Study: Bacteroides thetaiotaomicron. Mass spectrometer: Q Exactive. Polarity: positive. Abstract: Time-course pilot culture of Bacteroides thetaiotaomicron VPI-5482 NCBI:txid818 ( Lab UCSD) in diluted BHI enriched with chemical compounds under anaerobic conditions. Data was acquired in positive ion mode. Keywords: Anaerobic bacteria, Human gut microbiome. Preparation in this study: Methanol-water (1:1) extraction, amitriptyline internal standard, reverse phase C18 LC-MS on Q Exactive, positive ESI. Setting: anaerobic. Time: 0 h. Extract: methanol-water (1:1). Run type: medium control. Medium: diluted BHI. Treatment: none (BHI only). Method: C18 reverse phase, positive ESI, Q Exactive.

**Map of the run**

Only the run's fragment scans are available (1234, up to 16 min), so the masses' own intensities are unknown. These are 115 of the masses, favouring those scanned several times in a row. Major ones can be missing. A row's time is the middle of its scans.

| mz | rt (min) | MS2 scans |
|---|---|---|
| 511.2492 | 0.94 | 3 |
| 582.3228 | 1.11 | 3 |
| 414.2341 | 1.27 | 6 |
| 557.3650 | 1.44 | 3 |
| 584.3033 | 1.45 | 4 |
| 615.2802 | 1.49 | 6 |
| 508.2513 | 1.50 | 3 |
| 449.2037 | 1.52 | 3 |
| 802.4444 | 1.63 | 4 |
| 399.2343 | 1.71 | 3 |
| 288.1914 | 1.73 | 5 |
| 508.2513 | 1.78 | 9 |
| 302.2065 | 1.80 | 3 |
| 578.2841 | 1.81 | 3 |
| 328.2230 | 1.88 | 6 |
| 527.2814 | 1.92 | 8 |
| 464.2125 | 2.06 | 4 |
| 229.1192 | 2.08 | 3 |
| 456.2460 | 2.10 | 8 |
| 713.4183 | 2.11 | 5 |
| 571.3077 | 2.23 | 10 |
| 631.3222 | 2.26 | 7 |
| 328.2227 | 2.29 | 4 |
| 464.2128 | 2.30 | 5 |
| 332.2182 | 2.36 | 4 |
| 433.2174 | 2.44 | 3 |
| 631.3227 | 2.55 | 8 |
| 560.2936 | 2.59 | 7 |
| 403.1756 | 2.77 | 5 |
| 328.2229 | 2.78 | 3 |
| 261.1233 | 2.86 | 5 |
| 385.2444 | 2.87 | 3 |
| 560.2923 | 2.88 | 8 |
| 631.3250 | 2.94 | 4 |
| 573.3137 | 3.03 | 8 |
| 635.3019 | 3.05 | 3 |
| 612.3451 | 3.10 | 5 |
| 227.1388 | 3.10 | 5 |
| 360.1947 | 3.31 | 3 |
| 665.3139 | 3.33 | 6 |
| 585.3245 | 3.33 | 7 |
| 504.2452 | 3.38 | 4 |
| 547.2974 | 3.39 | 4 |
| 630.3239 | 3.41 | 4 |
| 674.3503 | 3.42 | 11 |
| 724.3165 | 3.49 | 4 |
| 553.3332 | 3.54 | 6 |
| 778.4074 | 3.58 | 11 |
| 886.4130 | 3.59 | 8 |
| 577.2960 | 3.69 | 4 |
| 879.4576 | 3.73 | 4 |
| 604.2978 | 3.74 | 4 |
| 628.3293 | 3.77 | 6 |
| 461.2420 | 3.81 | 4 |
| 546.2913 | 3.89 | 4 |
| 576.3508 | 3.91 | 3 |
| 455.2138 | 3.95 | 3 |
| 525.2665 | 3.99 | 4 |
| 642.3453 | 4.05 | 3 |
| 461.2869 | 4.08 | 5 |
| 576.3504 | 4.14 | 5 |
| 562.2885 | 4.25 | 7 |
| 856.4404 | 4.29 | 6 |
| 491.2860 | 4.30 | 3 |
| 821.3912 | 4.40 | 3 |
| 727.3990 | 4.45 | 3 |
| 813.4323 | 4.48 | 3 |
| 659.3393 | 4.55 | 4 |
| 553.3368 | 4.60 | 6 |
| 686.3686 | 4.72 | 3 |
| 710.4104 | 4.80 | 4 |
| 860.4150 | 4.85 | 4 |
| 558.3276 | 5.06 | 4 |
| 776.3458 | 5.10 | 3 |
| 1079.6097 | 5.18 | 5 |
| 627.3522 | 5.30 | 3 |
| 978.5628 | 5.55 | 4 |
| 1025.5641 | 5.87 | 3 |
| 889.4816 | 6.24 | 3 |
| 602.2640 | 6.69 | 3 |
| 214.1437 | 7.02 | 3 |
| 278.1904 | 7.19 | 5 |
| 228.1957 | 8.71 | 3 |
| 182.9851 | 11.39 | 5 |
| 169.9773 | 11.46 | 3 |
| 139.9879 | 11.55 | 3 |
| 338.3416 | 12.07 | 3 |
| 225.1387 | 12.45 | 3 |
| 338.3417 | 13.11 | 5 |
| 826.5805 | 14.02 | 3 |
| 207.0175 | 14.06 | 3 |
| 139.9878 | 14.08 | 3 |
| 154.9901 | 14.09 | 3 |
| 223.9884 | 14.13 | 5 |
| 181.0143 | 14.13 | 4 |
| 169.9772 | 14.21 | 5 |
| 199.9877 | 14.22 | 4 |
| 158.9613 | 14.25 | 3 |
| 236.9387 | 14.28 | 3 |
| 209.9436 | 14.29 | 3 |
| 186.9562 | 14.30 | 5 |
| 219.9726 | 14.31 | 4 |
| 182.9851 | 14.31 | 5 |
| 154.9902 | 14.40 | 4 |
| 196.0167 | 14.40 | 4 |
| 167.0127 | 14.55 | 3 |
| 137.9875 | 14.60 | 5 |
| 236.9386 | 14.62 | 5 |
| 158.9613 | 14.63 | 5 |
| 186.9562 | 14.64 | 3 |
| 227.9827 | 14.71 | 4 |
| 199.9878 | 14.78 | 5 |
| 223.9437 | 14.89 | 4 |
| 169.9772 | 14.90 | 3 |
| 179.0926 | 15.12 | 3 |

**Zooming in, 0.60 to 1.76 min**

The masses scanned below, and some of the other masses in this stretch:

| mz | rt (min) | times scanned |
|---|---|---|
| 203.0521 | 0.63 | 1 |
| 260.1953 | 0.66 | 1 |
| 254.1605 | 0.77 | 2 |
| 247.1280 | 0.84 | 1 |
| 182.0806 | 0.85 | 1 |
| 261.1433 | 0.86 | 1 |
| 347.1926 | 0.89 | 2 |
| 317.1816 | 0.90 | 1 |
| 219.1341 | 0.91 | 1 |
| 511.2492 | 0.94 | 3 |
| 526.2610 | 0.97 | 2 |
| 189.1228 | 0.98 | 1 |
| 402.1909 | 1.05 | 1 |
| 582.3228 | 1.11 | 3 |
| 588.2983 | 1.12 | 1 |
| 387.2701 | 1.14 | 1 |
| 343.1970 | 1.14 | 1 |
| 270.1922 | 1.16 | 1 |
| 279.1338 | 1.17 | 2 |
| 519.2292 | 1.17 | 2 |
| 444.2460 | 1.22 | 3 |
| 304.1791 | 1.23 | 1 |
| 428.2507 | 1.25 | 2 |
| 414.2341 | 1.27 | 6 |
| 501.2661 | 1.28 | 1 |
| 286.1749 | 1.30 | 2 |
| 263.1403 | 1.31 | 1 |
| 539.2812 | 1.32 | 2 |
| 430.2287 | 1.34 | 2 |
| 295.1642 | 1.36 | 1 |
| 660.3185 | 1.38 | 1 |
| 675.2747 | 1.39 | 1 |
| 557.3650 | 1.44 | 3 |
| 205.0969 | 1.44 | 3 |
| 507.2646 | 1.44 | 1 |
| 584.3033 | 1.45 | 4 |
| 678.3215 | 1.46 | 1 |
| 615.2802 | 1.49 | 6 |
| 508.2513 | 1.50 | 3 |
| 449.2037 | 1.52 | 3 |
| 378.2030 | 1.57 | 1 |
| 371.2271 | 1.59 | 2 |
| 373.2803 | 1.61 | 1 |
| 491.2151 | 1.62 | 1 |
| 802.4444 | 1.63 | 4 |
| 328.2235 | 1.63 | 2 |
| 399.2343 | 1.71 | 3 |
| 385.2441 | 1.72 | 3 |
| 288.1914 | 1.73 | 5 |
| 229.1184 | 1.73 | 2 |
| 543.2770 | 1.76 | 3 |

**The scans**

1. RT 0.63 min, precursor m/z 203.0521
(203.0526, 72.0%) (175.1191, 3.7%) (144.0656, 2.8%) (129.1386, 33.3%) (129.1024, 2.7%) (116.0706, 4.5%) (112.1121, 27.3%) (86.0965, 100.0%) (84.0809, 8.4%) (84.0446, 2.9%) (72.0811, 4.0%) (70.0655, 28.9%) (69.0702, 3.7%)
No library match. Formula: undetermined.

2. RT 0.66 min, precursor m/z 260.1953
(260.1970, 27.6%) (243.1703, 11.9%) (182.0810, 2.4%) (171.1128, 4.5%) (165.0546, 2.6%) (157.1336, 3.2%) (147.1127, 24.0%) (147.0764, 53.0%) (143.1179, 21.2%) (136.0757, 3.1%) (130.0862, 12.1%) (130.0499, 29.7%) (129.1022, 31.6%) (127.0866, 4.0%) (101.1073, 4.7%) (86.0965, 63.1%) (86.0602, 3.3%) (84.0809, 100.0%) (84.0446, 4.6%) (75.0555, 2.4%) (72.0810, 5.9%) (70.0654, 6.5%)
Likely formula C12H25N3O3 ([M+H]+, ion C12H26N3O3+).
Possible structures for C12H25N3O3 [M+H]+ (probability):
- Lysyl-Isoleucine, CCC(C)C(NC(=O)C(N)CCCCN)C(=O)O: 0.09
- isoleucyl-lysine, CCC(C)C(N)C(=O)NC(CCCCN)C(=O)O: 0.05
- H-Lys-Leu-OH, CC(C)CC(NC(=O)C(N)CCCCN)C(=O)O: 0.05
- 6-amino-2-(2-aminohexanoylamino)hexanoic acid, CCCCC(N)C(=O)NC(CCCCN)C(=O)O: 0.03
- not listed: 0.78
Peak formulas, by exact mass:
- 70.0654 C4H8N+
- 72.0810 C4H10N+
- 84.0446 C4H6NO+
- 84.0809 C5H10N+
- 86.0965 C5H12N+
- 101.1073 C5H13N2+
- 129.1022 C6H13N2O+
- 130.0499 C5H8NO3+
- 130.0862 C6H12NO2+
- 143.1179 C7H15N2O+
- 147.0764 C5H11N2O3+
- 147.1127 C6H15N2O2+
- 171.1128 C8H15N2O2+ (loss of C4H11NO)
- 243.1703 C12H23N2O3+ (loss of NH3)
- 260.1970 precursor

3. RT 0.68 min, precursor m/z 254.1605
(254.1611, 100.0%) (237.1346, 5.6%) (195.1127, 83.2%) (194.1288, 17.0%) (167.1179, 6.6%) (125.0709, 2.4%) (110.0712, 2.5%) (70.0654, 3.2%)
[M+H]+ of C11H19N5O2; a weak lead is Verpacamide A, NC(N)=NCCCC1NC(=O)C2CCCN2C1=O or something close to it.
Peak formulas, by exact mass:
- 167.1179 C9H15N2O+ (loss of C2H5N3O)
- 194.1288 C10H16N3O+ (loss of CH4N2O)
- 195.1127 C10H15N2O2+ (loss of CH5N3)
- 237.1346 C11H17N4O2+ (loss of NH3)
- 254.1611 precursor

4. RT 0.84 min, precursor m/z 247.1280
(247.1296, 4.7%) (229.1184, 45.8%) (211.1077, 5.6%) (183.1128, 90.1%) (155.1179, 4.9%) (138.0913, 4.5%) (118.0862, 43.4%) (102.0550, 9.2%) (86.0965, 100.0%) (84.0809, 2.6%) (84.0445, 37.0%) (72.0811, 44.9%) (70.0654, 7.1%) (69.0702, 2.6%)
[M+H]+ of C10H18N2O5; a weak lead is H-glu-val-oh, CC(C)C(NC(=O)C(N)CCC(=O)O)C(=O)O or something close to it. Class: Carboxylic acids and derivatives.
Peak formulas, by exact mass:
- 70.0654 C4H8N+
- 72.0811 C4H10N+
- 84.0445 C4H6NO+
- 86.0965 C5H12N+
- 102.0550 C4H8NO2+
- 118.0862 C5H12NO2+
- 138.0913 C8H12NO+
- 155.1179 C8H15N2O+ (loss of C2H4O4)
- 183.1128 C9H15N2O2+ (loss of CH2O2 + H2O)
- 211.1077 C10H15N2O3+ (loss of 2 H2O)
- 229.1184 C10H17N2O4+ (loss of H2O)
- 247.1296 precursor

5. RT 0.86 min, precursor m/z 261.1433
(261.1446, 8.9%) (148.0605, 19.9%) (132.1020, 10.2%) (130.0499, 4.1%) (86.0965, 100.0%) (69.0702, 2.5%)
[M+H]+ of C11H20N2O5; probably Leu-Glu, CC(C)CC(N)C(=O)NC(CCC(=O)O)C(=O)O or a near isomer. Class: Carboxylic acids and derivatives.
Peak formulas, by exact mass:
- 86.0965 C5H12N+
- 130.0499 C5H8NO3+
- 132.1020 C6H14NO2+
- 148.0605 C5H10NO4+
- 261.1446 precursor

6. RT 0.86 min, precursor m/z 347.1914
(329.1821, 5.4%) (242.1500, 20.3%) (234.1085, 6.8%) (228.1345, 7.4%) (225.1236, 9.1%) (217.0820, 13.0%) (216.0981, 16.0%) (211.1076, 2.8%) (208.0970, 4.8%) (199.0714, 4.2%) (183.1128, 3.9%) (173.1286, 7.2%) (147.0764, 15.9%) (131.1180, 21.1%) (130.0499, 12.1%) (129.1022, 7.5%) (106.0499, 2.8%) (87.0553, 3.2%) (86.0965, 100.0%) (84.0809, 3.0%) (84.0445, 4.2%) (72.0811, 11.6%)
[M+H]+ of C14H26N4O6; a weak lead is Ile-Gln-Ser, CCC(C)C(N)C(=O)NC(CCC(N)=O)C(=O)NC(CO)C(=O)O or something close to it.
Possible structures for C14H26N4O6 [M+H]+ (probability):
- Ile-Gln-Ser, CCC(C)C(N)C(=O)NC(CCC(N)=O)C(=O)NC(CO)C(=O)O: 0.20
- Leu-Gln-Ser, CC(C)CC(N)C(=O)NC(CCC(N)=O)C(=O)NC(CO)C(=O)O: 0.12
- not listed: 0.68
Peak formulas, by exact mass:
- 72.0811 C4H10N+
- 84.0445 C4H6NO+
- 86.0965 C5H12N+
- 129.1022 C6H13N2O+
- 130.0499 C5H8NO3+
- 131.1180 C6H15N2O+
- 147.0764 C5H11N2O3+
- 173.1286 C8H17N2O2+
- 199.0714 C8H11N2O4+
- 208.0970 C11H14NO3+
- 216.0981 C8H14N3O4+
- 217.0820 C8H13N2O5+
- 225.1236 C11H17N2O3+
- 228.1345 C10H18N3O3+
- 234.1085 C8H16N3O5+
- 242.1500 C11H20N3O3+
- 329.1821 C14H25N4O5+ (loss of H2O)

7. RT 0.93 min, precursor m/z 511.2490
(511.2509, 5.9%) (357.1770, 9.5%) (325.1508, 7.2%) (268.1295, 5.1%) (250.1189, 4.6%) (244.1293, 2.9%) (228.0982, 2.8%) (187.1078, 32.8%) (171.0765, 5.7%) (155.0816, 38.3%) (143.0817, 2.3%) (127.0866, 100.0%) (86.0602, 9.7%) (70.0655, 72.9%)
[M+H]+ of C22H34N6O8; a weak lead is CC(NC(=O)C1CCCN1C(=O)CNC(=O)C1CC(O)CN1C(=O)C1CCCN1C(=O)CN)C(=O)O or something close to it. Class: Polypeptides.
Peak formulas, by exact mass:
- 70.0655 C4H8N+
- 86.0602 C4H8NO+
- 127.0866 C6H11N2O+
- 155.0816 C7H11N2O2+
- 171.0765 C7H11N2O3+
- 187.1078 C8H15N2O3+
- 250.1189 C12H16N3O3+
- 268.1295 C12H18N3O4+
- 325.1508 C14H21N4O5+
- 357.1770 C15H25N4O6+
- 511.2509 precursor

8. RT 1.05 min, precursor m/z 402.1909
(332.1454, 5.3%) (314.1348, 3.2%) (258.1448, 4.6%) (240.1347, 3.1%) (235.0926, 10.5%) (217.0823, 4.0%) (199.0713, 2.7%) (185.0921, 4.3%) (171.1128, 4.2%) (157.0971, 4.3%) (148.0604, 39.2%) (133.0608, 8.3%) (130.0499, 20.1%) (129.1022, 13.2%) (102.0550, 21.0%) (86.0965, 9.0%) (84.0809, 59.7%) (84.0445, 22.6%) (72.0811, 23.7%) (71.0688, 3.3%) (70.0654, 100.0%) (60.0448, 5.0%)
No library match. Formula: undetermined. Small ions: 130.0499 C5H8NO3+, 102.0550 C4H8NO2+, 86.0965 C5H12N+, 84.0809 C5H10N+, 84.0445 C4H6NO+, 72.0811 C4H10N+, 70.0654 C4H8N+.

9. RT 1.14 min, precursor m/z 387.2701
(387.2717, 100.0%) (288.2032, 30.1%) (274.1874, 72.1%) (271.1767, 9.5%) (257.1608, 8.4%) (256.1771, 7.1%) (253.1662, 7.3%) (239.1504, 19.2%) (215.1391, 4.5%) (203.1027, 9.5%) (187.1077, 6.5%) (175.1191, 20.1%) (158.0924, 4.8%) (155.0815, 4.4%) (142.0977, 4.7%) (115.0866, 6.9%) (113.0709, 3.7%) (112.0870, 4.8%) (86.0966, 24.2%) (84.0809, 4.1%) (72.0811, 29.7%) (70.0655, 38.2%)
Likely formula C17H34N6O4 ([M+H]+, ion C17H35N6O4+).
Possible structures for C17H34N6O4 [M+H]+ (probability):
- Val-Arg-Ile, CCC(C)C(NC(=O)C(CCCN=C(N)N)NC(=O)C(N)C(C)C)C(=O)O: 0.10
- Val-Arg-Leu, CC(C)CC(NC(=O)C(CCCN=C(N)N)NC(=O)C(N)C(C)C)C(=O)O: 0.09
- not listed: 0.81
Peak formulas, by exact mass:
- 70.0655 C4H8N+
- 72.0811 C4H10N+
- 84.0809 C5H10N+
- 86.0966 C5H12N+
- 112.0870 C5H10N3+
- 113.0709 C5H9N2O+
- 115.0866 C5H11N2O+
- 142.0977 C6H12N3O+
- 155.0815 C7H11N2O2+
- 158.0924 C6H12N3O2+
- 175.1191 C6H15N4O2+
- 187.1077 C8H15N2O3+
- 215.1391 C10H19N2O3+
- 239.1504 C11H19N4O2+
- 253.1662 C12H21N4O2+
- 256.1771 C11H22N5O2+
- 257.1608 C11H21N4O3+
- 271.1767 C12H23N4O3+
- 274.1874 C11H24N5O3+
- 288.2032 C12H26N5O3+ (loss of C5H9NO)
- 387.2717 precursor

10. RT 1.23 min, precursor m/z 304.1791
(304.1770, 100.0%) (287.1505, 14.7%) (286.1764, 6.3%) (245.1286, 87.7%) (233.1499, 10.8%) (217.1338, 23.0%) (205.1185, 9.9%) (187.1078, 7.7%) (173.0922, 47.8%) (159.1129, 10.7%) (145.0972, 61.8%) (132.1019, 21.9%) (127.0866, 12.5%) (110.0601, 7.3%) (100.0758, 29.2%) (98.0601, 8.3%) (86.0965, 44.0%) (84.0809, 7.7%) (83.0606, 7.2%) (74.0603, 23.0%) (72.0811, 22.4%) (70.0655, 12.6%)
Ion formula probably C15H22N5O2+. This scan alone may not settle the call.
Peak formulas, by exact mass:
- 70.0655 C4H8N+
- 72.0811 C4H10N+
- 74.0603 C3H8NO+
- 83.0606 C4H7N2+
- 84.0809 C5H10N+
- 86.0965 C5H12N+
- 98.0601 C5H8NO+
- 100.0758 C5H10NO+
- 110.0601 C6H8NO+
- 127.0866 C6H11N2O+
- 132.1019 C6H14NO2+
- 145.0972 C6H13N2O2+
- 159.1129 C7H15N2O2+
- 217.1338 C13H17N2O+ (loss of C2H5N3O)
- 245.1286 C14H17N2O2+ (loss of CH5N3)
- 287.1505 C15H19N4O2+ (loss of NH3)
- 304.1770 precursor

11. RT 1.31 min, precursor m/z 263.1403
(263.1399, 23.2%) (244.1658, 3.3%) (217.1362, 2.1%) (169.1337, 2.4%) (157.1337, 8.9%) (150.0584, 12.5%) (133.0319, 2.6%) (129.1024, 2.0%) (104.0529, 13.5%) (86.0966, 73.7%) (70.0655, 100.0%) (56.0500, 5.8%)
Likely formula C11H22N2O3S ([M+H]+, ion C11H23N2O3S+). Class: Carboxylic acids and derivatives.
Possible structures for C11H22N2O3S [M+H]+ (probability):
- Leu-met, CSCCC(NC(=O)C(N)CC(C)C)C(=O)O: 0.17
- H-Ile-Met-OH, CCC(C)C(N)C(=O)NC(CCSC)C(=O)O: 0.07
- not listed: 0.76
Peak formulas, by exact mass:
- 56.0500 C3H6N+
- 70.0655 C4H8N+
- 86.0966 C5H12N+
- 104.0529 C4H10NS+
- 150.0584 C5H12NO2S+
- 157.1337 C8H17N2O+
- 263.1399 precursor

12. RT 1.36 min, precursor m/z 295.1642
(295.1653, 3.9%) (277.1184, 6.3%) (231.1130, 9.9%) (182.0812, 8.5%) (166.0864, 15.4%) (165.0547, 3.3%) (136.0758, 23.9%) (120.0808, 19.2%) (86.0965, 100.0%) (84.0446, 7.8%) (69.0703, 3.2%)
[M+H]+ of C15H22N2O4; a weak lead is H-Leu-Tyr-OH, CC(C)CC(N)C(=O)NC(Cc1ccc(O)cc1)C(=O)O or something close to it. Class: Carboxylic acids and derivatives.
Peak formulas, by exact mass:
- 84.0446 C4H6NO+
- 86.0965 C5H12N+
- 120.0808 C8H10N+
- 136.0758 C8H10NO+
- 166.0864 C9H12NO2+
- 182.0812 C9H12NO3+
- 231.1130 C13H15N2O2+
- 295.1653 precursor

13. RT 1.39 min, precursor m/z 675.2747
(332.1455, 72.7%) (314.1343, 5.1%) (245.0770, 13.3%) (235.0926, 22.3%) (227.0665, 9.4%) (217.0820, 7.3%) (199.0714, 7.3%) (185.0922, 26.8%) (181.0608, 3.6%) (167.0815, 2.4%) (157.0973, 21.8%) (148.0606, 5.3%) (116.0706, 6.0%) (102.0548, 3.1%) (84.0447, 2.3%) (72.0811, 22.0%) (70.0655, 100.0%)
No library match. Formula: undetermined. Small ions: 116.0706 C5H10NO2+, 72.0811 C4H10N+, 70.0655 C4H8N+.

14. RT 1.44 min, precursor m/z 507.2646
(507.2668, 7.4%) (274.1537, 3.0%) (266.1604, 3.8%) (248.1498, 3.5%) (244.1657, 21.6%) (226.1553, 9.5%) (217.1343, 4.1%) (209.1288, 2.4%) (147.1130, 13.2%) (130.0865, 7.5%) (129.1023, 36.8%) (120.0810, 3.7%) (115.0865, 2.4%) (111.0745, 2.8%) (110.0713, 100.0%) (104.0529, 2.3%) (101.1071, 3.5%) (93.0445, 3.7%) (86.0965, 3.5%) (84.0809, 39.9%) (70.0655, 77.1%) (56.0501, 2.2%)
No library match. Formula: undetermined. Small ions: 84.0809 C5H10N+, 70.0655 C4H8N+.

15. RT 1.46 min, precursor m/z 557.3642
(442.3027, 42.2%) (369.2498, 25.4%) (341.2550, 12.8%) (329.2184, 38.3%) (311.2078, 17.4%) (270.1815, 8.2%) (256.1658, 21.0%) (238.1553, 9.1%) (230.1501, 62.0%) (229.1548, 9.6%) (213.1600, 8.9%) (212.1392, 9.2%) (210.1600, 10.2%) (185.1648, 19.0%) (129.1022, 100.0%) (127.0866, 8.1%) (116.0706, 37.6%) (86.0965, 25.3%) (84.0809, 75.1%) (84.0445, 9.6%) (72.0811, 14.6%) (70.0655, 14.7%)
[M+H]+ of C26H48N6O7; a weak lead is CCC(C)C(NC(=O)C(NC(=O)C(CCCCN)NC(=O)C(N)C(C)O)C(C)C)C(=O)N1CCCC1C(=O)O or something close to it.
Possible structures for C26H48N6O7 [M+H]+ (probability):
- CCC(C)C(NC(=O)C(NC(=O)C(CCCCN)NC(=O)C(N)C(C)O)C(C)C)C(=O)N1CCCC1C(=O)O: 0.14
- not listed: 0.86
Peak formulas, by exact mass:
- 70.0655 C4H8N+
- 72.0811 C4H10N+
- 84.0445 C4H6NO+
- 84.0809 C5H10N+
- 86.0965 C5H12N+
- 116.0706 C5H10NO2+
- 127.0866 C6H11N2O+
- 129.1022 C6H13N2O+
- 185.1648 C10H21N2O+
- 210.1600 C11H20N3O+
- 212.1392 C10H18N3O2+
- 213.1600 C11H21N2O2+
- 229.1548 C11H21N2O3+
- 230.1501 C10H20N3O3+
- 238.1553 C12H20N3O2+
- 256.1658 C12H22N3O3+
- 270.1815 C13H24N3O3+
- 329.2184 C15H29N4O4+
- 341.2550 C17H33N4O3+
- 369.2498 C18H33N4O4+
- 442.3027 C21H40N5O5+

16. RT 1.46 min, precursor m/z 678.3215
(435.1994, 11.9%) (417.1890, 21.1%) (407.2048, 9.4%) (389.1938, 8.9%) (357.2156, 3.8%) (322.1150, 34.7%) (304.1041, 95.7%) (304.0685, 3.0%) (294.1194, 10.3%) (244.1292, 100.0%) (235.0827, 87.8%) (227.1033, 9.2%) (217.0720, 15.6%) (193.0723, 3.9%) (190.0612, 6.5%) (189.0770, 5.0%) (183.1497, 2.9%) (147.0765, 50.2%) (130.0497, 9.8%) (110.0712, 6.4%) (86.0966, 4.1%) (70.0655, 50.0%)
Ion formula probably C29H44N9O10+.
Peak formulas, by exact mass:
- 70.0655 C4H8N+
- 86.0966 C5H12N+
- 110.0712 C5H8N3+
- 130.0497 C5H8NO3+
- 147.0765 C5H11N2O3+
- 190.0612 C9H8N3O2+

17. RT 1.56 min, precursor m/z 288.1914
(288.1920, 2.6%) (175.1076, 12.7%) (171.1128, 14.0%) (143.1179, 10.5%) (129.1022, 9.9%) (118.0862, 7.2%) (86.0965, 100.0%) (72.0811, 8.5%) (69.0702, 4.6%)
[M+H]+ of C13H25N3O4; a weak lead is Ile-Gly-Val, CCC(C)C(N)C(=O)NCC(=O)NC(C(=O)O)C(C)C or something close to it.
Peak formulas, by exact mass:
- 69.0702 C5H9+
- 72.0811 C4H10N+
- 86.0965 C5H12N+
- 118.0862 C5H12NO2+
- 129.1022 C6H13N2O+
- 143.1179 C7H15N2O+
- 171.1128 C8H15N2O2+
- 175.1076 C7H15N2O3+
- 288.1920 precursor

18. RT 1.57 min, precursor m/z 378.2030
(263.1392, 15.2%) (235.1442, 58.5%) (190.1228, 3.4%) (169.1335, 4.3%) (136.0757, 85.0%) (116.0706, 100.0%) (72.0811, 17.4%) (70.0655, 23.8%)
Likely formula C19H27N3O5 ([M+H]+, ion C19H28N3O5+).
Possible structures for C19H27N3O5 [M+H]+ (probability):
- Val-Tyr-Pro, CC(C)C(N)C(=O)NC(Cc1ccc(O)cc1)C(=O)N1CCCC1C(=O)O: 0.27
- Tyr-Val-Pro, CC(C)C(NC(=O)C(N)Cc1ccc(O)cc1)C(=O)N1CCCC1C(=O)O: 0.20
- not listed: 0.53
Peak formulas, by exact mass:
- 70.0655 C4H8N+
- 72.0811 C4H10N+
- 116.0706 C5H10NO2+
- 136.0757 C8H10NO+
- 169.1335 C9H17N2O+
- 235.1442 C13H19N2O2+
- 263.1392 C14H19N2O3+

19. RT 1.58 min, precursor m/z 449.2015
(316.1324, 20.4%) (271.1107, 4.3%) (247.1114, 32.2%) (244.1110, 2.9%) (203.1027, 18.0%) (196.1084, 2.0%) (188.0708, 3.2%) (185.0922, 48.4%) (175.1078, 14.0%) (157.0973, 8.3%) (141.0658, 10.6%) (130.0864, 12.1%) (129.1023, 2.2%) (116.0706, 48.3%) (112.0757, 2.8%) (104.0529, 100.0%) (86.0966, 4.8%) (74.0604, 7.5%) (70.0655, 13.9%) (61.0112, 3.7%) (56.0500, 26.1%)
[M+H]+ of C18H32N4O7S; a weak lead is CSCCC(NC(=O)C(NC(=O)C(N)C(C)O)C(C)O)C(=O)N1CCCC1C(=O)O or something close to it.
Peak formulas, by exact mass:
- 56.0500 C3H6N+
- 70.0655 C4H8N+
- 74.0604 C3H8NO+
- 86.0966 C5H12N+
- 104.0529 C4H10NS+
- 116.0706 C5H10NO2+
- 130.0864 C6H12NO2+
- 141.0658 C6H9N2O2+
- 157.0973 C7H13N2O2+
- 175.1078 C7H15N2O3+
- 185.0922 C8H13N2O3+
- 203.1027 C8H15N2O4+
- 247.1114 C10H19N2O3S+
- 271.1107 C12H19N2O3S+
- 316.1324 C13H22N3O4S+

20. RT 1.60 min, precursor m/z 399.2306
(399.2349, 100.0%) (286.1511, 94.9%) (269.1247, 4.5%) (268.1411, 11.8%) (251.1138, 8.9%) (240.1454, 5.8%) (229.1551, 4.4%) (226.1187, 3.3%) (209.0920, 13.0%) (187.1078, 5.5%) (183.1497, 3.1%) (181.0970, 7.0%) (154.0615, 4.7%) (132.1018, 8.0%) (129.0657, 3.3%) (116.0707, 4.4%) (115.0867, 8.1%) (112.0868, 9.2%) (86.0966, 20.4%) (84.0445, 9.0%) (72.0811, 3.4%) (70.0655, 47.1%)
Likely magnesium adduct ion: MgC18H35N2O6+.

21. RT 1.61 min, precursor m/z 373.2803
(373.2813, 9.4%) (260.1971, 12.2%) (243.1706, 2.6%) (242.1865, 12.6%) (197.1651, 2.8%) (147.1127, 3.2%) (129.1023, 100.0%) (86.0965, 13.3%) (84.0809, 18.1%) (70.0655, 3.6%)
[M+H]+ of C18H36N4O4; a weak lead is Lys-Ile-Leu, CCC(C)C(NC(=O)C(N)CCCCN)C(=O)NC(CC(C)C)C(=O)O or something close to it.
Peak formulas, by exact mass:
- 84.0809 C5H10N+
- 86.0965 C5H12N+
- 129.1023 C6H13N2O+
- 242.1865 C12H24N3O2+
- 260.1971 C12H26N3O3+
- 373.2813 precursor

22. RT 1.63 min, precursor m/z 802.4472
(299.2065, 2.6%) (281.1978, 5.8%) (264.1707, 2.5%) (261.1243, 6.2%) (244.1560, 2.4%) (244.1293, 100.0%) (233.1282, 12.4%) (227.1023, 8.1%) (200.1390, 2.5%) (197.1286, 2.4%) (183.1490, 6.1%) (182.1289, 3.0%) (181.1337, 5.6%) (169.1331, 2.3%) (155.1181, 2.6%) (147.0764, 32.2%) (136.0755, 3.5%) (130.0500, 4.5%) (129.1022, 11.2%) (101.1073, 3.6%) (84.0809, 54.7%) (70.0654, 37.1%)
[M+H]+ of C38H59N9O10; probably CC(NC(=O)C(N)CCCCN)C(=O)NC(C(=O)N1CCCC1C(=O)NC(Cc1ccc(O)cc1)C(=O)N1CCCC1C(=O)NC(CCC(N)=O)C(=O)O)C(C)C or a near isomer.
Peak formulas, by exact mass:
- 70.0654 C4H8N+
- 84.0809 C5H10N+
- 129.1022 C6H13N2O+
- 130.0500 C5H8NO3+
- 147.0764 C5H11N2O3+
- 181.1337 C10H17N2O+
- 183.1490 C10H19N2O+
- 233.1282 C13H17N2O2+
- 261.1243 C14H17N2O3+

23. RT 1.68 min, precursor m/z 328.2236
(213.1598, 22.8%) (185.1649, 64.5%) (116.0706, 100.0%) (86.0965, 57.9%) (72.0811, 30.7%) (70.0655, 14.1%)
Likely formula C16H29N3O4 ([M+H]+, ion C16H30N3O4+).
Possible structures for C16H29N3O4 [M+H]+ (probability):
- Ile-Val-Pro, CCC(C)C(N)C(=O)NC(C(=O)N1CCCC1C(=O)O)C(C)C: 0.10
- Val-Ile-Pro, CCC(C)C(NC(=O)C(N)C(C)C)C(=O)N1CCCC1C(=O)O: 0.08
- Leu-Val-Pro, CC(C)CC(N)C(=O)NC(C(=O)N1CCCC1C(=O)O)C(C)C: 0.06
- Val-Leu-Pro, CC(C)CC(NC(=O)C(N)C(C)C)C(=O)N1CCCC1C(=O)O: 0.04
- not listed: 0.72
Peak formulas, by exact mass:
- 70.0655 C4H8N+
- 72.0811 C4H10N+
- 86.0965 C5H12N+
- 116.0706 C5H10NO2+
- 185.1649 C10H21N2O+
- 213.1598 C11H21N2O2+

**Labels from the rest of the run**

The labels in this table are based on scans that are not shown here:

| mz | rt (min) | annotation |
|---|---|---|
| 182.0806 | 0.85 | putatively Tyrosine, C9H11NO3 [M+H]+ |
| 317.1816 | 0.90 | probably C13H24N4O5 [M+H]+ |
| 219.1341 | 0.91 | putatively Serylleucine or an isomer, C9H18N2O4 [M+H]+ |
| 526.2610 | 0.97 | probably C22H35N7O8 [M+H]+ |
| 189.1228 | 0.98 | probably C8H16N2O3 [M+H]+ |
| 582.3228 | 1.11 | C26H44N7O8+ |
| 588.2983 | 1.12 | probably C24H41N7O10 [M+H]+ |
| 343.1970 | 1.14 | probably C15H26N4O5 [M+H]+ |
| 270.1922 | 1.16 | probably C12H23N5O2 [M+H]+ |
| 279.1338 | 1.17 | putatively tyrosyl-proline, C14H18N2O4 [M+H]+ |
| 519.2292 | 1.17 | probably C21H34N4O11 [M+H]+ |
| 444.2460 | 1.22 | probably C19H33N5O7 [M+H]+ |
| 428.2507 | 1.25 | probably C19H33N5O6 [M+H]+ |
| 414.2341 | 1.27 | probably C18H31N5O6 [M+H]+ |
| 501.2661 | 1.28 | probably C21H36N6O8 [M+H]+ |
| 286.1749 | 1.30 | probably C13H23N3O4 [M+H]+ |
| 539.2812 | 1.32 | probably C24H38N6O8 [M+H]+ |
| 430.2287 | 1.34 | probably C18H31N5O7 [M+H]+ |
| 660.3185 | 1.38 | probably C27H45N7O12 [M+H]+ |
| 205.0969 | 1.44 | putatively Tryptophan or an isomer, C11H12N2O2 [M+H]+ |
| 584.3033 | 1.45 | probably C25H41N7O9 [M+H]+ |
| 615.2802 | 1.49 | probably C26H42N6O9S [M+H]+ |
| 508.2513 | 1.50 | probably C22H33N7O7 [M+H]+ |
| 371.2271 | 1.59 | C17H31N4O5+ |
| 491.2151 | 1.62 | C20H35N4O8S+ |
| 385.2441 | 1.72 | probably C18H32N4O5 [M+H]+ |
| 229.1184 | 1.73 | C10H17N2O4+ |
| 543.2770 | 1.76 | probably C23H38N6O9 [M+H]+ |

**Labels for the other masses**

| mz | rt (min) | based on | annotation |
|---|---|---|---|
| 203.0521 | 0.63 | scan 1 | unknown |
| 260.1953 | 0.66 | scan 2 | probably C12H25N3O3 [M+H]+ |
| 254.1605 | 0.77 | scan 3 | tentatively Verpacamide A or an isomer, C11H19N5O2 [M+H]+ |
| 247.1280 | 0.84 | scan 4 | tentatively H-glu-val-oh or an isomer, C10H18N2O5 [M+H]+ |
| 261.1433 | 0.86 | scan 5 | likely Leu-Glu or an isomer, C11H20N2O5 [M+H]+ |
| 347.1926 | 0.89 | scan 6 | tentatively Ile-Gln-Ser or an isomer, C14H26N4O6 [M+H]+ |
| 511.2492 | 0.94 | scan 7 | tentatively CC(NC(=O)C1CCCN1C(=O)CNC(=O)C1CC(O)CN1C(=O)C1CCCN1C(=O)CN)C(=O)O or an isomer, C22H34N6O8 [M+H]+ |
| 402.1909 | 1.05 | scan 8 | unknown |
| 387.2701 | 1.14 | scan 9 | probably C17H34N6O4 [M+H]+ |
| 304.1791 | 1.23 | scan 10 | tentatively C15H22N5O2+ |
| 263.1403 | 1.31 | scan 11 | probably C11H22N2O3S [M+H]+ |
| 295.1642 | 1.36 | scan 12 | tentatively H-Leu-Tyr-OH or an isomer, C15H22N2O4 [M+H]+ |
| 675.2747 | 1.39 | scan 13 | unknown |
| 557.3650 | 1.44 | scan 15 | tentatively CCC(C)C(NC(=O)C(NC(=O)C(CCCCN)NC(=O)C(N)C(C)O)C(C)C)C(=O)N1CCCC1C(=O)O or an isomer, C26H48N6O7 [M+H]+ |
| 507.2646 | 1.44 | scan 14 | unknown |
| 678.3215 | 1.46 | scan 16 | tentatively C29H44N9O10+ |
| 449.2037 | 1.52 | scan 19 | tentatively CSCCC(NC(=O)C(NC(=O)C(N)C(C)O)C(C)O)C(=O)N1CCCC1C(=O)O or an isomer, C18H32N4O7S [M+H]+ |
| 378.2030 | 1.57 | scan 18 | probably C19H27N3O5 [M+H]+ |
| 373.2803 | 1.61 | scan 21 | tentatively Lys-Ile-Leu or an isomer, C18H36N4O4 [M+H]+ |
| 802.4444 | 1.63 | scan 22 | likely CC(NC(=O)C(N)CCCCN)C(=O)NC(C(=O)N1CCCC1C(=O)NC(Cc1ccc(O)cc1)C(=O)N1CCCC1C(=O)NC(CCC(N)=O)C(=O)O)C(C)C or an isomer, C38H59N9O10 [M+H]+ |
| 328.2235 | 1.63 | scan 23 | probably C16H29N3O4 [M+H]+ |
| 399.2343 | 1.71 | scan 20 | probably a magnesium adduct ion |
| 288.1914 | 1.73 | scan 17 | tentatively Ile-Gly-Val or an isomer, C13H25N3O4 [M+H]+ |